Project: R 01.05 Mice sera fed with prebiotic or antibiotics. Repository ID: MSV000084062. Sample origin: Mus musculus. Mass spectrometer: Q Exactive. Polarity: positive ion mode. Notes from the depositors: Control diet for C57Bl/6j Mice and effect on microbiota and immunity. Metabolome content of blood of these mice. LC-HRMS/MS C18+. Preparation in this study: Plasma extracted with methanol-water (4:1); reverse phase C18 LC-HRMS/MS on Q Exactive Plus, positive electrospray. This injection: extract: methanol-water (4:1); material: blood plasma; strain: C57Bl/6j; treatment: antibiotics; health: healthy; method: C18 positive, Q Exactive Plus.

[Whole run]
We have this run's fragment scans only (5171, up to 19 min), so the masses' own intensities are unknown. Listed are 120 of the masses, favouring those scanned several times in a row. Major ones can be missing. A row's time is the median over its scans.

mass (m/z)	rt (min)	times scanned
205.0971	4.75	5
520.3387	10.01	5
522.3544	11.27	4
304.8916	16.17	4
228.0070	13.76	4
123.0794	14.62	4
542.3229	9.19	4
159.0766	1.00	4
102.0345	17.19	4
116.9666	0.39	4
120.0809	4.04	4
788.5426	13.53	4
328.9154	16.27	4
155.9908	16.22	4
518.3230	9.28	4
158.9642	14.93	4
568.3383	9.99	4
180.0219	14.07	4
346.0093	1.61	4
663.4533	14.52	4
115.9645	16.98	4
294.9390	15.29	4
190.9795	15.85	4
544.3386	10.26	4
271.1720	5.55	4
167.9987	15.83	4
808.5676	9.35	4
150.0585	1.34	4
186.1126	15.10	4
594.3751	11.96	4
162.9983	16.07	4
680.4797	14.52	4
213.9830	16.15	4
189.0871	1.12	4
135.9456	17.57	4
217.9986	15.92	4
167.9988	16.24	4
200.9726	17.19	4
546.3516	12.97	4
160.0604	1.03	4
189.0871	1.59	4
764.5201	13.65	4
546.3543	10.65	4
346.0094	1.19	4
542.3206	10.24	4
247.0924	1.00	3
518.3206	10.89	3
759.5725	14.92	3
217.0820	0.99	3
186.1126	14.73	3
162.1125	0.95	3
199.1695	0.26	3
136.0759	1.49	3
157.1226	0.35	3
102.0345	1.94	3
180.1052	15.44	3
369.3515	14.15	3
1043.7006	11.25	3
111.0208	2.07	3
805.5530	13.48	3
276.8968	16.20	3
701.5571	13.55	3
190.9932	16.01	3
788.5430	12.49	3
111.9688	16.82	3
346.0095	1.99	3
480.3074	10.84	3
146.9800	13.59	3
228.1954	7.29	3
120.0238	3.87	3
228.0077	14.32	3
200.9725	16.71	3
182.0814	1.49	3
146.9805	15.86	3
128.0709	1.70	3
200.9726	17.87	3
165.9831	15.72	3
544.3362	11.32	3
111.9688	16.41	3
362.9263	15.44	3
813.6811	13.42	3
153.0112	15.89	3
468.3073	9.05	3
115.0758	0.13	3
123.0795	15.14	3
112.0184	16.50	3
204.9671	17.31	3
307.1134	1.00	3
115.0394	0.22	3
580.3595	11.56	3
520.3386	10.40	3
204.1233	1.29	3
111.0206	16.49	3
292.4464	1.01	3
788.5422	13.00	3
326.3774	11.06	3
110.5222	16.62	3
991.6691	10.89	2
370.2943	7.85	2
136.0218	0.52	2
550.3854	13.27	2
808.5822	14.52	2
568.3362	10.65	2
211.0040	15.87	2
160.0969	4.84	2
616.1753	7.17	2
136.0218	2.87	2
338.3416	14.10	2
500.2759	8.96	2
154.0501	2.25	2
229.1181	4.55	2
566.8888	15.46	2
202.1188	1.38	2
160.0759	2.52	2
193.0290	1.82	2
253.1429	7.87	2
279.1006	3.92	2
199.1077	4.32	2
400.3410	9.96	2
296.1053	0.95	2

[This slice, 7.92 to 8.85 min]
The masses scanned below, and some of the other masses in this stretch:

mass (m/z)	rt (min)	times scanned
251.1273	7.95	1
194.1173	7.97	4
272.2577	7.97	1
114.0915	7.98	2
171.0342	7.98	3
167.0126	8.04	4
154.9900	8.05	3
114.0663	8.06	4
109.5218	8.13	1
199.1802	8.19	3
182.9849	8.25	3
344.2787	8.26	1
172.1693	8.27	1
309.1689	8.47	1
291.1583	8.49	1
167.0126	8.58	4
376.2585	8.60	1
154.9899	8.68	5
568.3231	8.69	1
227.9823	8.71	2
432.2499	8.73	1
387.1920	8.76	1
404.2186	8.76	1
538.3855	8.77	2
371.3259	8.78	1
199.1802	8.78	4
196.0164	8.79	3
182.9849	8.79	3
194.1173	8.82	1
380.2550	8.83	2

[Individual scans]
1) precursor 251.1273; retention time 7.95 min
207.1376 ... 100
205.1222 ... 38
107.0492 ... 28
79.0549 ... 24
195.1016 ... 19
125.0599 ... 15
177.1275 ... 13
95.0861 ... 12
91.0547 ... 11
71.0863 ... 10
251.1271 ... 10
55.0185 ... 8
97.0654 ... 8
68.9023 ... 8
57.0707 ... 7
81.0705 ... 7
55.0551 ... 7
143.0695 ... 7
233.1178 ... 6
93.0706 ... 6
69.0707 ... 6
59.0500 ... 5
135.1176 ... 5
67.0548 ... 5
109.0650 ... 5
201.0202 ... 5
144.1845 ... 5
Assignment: Composition C14H19O4+; not identified further. Estimated probability 0.99.
Peaks:
  55.0185: C3H3O+
  55.0551: C4H7+
  57.0707: C4H9+
  59.0500: C3H7O+
  67.0548: C5H7+
  69.0707: C5H9+
  71.0863: C5H11+
  79.0549: C6H7+
  81.0705: C6H9+
  91.0547: C7H7+
  93.0706: C7H9+
  95.0861: C7H11+
  97.0654: C6H9O+
  107.0492: C7H7O+
  109.0650: C7H9O+
  125.0599: C7H9O2+
  135.1176: C10H15+
  177.1275: C12H17O+
  195.1016: C11H15O3+
  205.1222: C13H17O2+
  207.1376: C13H19O2+
  233.1178: C14H17O3+
  251.1271: precursor

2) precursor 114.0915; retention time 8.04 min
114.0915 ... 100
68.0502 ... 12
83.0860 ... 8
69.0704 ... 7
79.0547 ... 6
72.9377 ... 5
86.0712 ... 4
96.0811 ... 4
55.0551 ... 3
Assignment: Composition C6H12NO+; not identified further. Estimated probability 1.00.
Peaks:
  55.0551: C4H7+
  68.0502: C4H6N+
  69.0704: C5H9+
  79.0547: C6H7+
  96.0811: C6H10N+
  114.0915: precursor

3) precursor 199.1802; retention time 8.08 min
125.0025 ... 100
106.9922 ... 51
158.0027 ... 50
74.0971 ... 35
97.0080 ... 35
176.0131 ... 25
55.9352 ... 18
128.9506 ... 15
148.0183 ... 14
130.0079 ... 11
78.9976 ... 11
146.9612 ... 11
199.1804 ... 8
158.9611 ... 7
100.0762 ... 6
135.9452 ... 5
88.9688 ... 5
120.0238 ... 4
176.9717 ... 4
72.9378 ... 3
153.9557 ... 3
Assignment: Best ion formula, uncertain: C11H23N2O+. A better scan would help confirm this. Some main peaks are unassigned, so the spectrum may be mixed.

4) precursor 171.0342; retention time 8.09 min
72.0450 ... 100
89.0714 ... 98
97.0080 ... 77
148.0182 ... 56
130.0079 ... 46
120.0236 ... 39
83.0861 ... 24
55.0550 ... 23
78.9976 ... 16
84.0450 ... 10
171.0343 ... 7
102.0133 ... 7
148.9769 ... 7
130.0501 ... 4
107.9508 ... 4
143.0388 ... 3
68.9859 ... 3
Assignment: Formula: undetermined. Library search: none.

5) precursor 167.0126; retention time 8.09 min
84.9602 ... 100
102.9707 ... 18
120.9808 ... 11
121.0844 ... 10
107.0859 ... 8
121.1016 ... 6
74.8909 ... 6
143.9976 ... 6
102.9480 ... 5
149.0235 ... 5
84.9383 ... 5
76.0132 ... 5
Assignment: Likely inorganic or metal-containing ion. Estimated probability 0.80.

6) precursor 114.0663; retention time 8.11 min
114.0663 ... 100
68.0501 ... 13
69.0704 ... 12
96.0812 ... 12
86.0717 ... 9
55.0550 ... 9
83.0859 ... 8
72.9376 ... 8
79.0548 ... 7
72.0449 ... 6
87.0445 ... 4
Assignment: Composition C4H8N3O+; not identified further.

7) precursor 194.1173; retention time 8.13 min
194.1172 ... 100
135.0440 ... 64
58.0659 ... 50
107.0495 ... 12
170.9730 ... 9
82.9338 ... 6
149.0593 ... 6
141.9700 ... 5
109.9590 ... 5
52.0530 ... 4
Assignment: Tentatively (4-carboxyphenyl)methyl-trimethylazanium, C[N+](C)(C)Cc1ccc(C(=O)O)cc1 (C11H16NO2, [M]+). Estimated probability 0.56.
Ranked candidates for C11H16NO2 [M]+:
  (4-carboxyphenyl)methyl-trimethylazanium, C[N+](C)(C)Cc1ccc(C(=O)O)cc1: 56%
  (3-carboxyphenyl)methyl-trimethylazanium, C[N+](C)(C)Cc1cccc(C(=O)O)c1: 6%
  not listed: 38%
Peaks:
  58.0659: C3H8N+
  107.0495: C7H7O+
  135.0440: C8H7O2+
  149.0593: C9H9O2+
  194.1172: precursor

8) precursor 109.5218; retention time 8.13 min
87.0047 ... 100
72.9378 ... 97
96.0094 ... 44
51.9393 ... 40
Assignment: Likely inorganic or metal-containing ion. A better scan would help confirm this. Estimated probability 0.63.

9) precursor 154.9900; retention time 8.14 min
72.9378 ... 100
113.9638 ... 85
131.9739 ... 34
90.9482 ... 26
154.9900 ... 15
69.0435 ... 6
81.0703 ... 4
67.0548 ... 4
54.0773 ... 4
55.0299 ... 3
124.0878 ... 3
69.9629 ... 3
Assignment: Likely inorganic or metal-containing ion. Estimated probability 0.80.

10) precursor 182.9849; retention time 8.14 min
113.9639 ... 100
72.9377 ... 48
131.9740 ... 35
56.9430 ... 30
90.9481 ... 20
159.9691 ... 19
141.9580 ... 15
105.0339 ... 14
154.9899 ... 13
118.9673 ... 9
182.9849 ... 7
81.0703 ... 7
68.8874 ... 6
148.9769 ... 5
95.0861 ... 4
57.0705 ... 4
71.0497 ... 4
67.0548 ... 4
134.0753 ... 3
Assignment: Likely inorganic or metal-containing ion. Estimated probability 0.80.

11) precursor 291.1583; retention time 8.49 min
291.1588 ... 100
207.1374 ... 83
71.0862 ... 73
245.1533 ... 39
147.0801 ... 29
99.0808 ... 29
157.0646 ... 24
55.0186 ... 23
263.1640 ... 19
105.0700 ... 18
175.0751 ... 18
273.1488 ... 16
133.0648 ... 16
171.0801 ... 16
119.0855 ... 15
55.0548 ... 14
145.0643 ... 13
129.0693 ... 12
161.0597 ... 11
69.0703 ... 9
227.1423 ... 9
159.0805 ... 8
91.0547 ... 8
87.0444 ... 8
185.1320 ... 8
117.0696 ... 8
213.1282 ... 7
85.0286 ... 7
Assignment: Composition C17H23O4+; not identified further. Estimated probability 0.98.
Peaks:
  55.0186: C3H3O+
  55.0548: C4H7+
  69.0703: C5H9+
  71.0862: C5H11+
  85.0286: C4H5O2+
  87.0444: C4H7O2+
  91.0547: C7H7+
  99.0808: C6H11O+
  105.0700: C8H9+
  117.0696: C9H9+
  119.0855: C9H11+
  129.0693: C10H9+
  133.0648: C9H9O+
  145.0643: C10H9O+
  147.0801: C10H11O+
  157.0646: C11H9O+
  159.0805: C11H11O+
  161.0597: C10H9O2+
  171.0801: C12H11O+
  175.0751: C11H11O2+
  185.1320: C14H17+
  207.1374: C13H19O2+
  213.1282: C15H17O+
  227.1423: C16H19O+
  245.1533: C16H21O2+
  263.1640: C16H23O3+
  273.1488: C17H21O3+
  291.1588: precursor

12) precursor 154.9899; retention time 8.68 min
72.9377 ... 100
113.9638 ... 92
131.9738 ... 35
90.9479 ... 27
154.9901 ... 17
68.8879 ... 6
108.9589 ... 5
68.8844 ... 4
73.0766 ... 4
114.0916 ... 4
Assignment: Likely inorganic or metal-containing ion. Estimated probability 0.80.

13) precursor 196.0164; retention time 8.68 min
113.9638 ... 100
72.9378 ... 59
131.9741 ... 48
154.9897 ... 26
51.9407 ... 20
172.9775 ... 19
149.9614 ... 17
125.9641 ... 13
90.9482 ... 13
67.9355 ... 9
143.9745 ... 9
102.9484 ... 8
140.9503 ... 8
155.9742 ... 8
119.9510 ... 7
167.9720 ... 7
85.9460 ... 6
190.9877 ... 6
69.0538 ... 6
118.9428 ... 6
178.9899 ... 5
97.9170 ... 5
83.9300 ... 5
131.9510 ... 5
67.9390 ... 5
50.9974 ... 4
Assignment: Likely inorganic or metal-containing ion. Estimated probability 0.80.

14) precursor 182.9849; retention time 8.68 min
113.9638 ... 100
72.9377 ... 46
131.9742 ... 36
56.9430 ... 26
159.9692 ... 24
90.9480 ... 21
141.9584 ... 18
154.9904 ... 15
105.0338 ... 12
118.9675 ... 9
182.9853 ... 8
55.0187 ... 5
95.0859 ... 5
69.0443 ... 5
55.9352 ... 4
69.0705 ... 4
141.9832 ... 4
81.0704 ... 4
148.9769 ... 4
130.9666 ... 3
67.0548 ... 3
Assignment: Likely inorganic or metal-containing ion. Estimated probability 0.80.

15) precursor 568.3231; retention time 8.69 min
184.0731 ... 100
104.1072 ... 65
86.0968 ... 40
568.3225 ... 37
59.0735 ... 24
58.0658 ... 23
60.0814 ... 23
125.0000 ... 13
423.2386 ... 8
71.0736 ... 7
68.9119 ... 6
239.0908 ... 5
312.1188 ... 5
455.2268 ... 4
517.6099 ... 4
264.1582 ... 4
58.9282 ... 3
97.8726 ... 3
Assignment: Tentatively the lipid PC 18:1;O2 (C26H50NO10P, [M+H]+). Estimated probability 0.67.
Peaks:
  58.0658: C3H8N+
  60.0814: C3H10N+
  86.0968: C5H12N+
  104.1072: C5H14NO+
  125.0000: C2H6O4P+
  184.0731: C5H15NO4P+
  239.0908: C12H15O5+
  423.2386: C23H35O7+
  568.3225: precursor

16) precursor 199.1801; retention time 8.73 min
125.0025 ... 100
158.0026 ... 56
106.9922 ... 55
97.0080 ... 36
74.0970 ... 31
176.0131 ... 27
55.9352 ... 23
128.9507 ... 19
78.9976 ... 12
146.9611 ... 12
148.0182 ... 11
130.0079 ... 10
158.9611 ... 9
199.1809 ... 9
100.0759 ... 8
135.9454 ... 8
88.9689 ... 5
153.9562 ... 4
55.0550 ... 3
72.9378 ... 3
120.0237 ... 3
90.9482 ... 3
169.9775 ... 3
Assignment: Best ion formula, uncertain: C11H23N2O+. Some main peaks are unassigned, so the spectrum may be mixed.

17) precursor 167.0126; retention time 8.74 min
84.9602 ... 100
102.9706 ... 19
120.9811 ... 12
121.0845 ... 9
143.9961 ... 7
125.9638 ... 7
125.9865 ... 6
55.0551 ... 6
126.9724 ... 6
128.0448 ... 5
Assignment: Likely inorganic or metal-containing ion. Estimated probability 0.80.

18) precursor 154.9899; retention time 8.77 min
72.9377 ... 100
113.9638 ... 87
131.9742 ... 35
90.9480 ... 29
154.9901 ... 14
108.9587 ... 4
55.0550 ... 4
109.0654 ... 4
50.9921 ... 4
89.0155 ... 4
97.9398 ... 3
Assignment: Likely inorganic or metal-containing ion. Estimated probability 0.80.

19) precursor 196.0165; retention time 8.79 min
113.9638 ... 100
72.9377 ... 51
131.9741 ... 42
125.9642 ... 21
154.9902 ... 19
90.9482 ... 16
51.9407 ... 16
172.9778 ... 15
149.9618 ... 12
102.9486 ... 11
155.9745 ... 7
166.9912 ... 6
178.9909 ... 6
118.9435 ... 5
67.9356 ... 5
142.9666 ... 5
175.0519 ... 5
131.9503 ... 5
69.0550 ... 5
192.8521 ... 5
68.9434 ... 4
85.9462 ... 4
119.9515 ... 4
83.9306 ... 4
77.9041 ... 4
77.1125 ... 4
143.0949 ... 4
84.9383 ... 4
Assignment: Likely inorganic or metal-containing ion. Estimated probability 0.80.

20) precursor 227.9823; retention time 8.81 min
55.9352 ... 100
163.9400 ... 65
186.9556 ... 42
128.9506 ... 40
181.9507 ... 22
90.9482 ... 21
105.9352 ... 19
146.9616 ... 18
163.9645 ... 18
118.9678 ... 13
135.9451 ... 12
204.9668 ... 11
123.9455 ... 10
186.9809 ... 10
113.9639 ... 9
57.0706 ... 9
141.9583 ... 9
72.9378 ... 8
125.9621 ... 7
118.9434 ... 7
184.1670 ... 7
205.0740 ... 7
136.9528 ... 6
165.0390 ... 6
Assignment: Likely inorganic or metal-containing ion. Estimated probability 0.80.

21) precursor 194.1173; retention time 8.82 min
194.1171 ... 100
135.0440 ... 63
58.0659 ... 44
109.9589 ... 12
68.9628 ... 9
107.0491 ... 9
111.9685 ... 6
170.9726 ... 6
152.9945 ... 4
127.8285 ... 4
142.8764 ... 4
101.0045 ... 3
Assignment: Best ion formula, uncertain: C11H16NO2+. The call may need more than this one scan. Estimated probability 0.67.
Peaks:
  58.0659: C3H8N+
  107.0491: C7H7O+
  135.0440: C8H7O2+
  194.1171: precursor

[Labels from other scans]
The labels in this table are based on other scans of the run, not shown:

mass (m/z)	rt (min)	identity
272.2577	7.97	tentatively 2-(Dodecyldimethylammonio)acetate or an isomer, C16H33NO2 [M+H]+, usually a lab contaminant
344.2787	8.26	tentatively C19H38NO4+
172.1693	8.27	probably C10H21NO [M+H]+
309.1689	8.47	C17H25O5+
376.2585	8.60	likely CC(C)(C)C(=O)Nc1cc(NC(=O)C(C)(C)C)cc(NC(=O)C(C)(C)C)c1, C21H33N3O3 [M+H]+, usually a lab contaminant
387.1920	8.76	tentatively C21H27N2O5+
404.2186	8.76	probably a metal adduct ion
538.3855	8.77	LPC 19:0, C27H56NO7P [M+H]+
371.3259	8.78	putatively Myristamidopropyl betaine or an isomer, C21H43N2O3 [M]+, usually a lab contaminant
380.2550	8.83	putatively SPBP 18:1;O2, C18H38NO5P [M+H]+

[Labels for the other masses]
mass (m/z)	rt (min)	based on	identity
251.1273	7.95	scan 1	C14H19O4+
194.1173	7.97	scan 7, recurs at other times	tentatively (4-carboxyphenyl)methyl-trimethylazanium, C11H16NO2 [M]+, usually a lab contaminant (perhaps background, or a peak's tail)
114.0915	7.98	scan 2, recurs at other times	C6H12NO+ (perhaps background, or a peak's tail)
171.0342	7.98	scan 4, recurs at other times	unknown (perhaps background, or a peak's tail)
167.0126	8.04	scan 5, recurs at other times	probably an inorganic or metal-containing ion (perhaps background, or a peak's tail)
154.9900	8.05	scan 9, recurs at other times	probably an inorganic or metal-containing ion (perhaps background, or a peak's tail)
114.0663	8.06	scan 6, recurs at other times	probably C4H8N3O+ (perhaps background, or a peak's tail)
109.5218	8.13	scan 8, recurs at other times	probably an inorganic or metal-containing ion (perhaps background, or a peak's tail)
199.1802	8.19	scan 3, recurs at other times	tentatively C11H23N2O+ (the spectrum may be mixed) (perhaps background, or a peak's tail)
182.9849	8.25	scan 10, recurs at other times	probably an inorganic or metal-containing ion (perhaps background, or a peak's tail)
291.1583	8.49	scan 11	C17H23O4+
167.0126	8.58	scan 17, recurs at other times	probably an inorganic or metal-containing ion (perhaps background, or a peak's tail)
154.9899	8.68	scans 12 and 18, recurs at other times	probably an inorganic or metal-containing ion (perhaps background, or a peak's tail)
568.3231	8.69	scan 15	tentatively PC 18:1;O2, C26H50NO10P [M+H]+
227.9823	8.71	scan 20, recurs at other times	probably an inorganic or metal-containing ion (perhaps background, or a peak's tail)
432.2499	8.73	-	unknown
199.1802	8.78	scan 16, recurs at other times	tentatively C11H23N2O+ (the spectrum may be mixed) (perhaps background, or a peak's tail)
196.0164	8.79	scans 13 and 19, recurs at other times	probably an inorganic or metal-containing ion (perhaps background, or a peak's tail)
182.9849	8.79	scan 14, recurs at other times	probably an inorganic or metal-containing ion (perhaps background, or a peak's tail)
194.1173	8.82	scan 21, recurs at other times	tentatively C11H16NO2+ (perhaps background, or a peak's tail)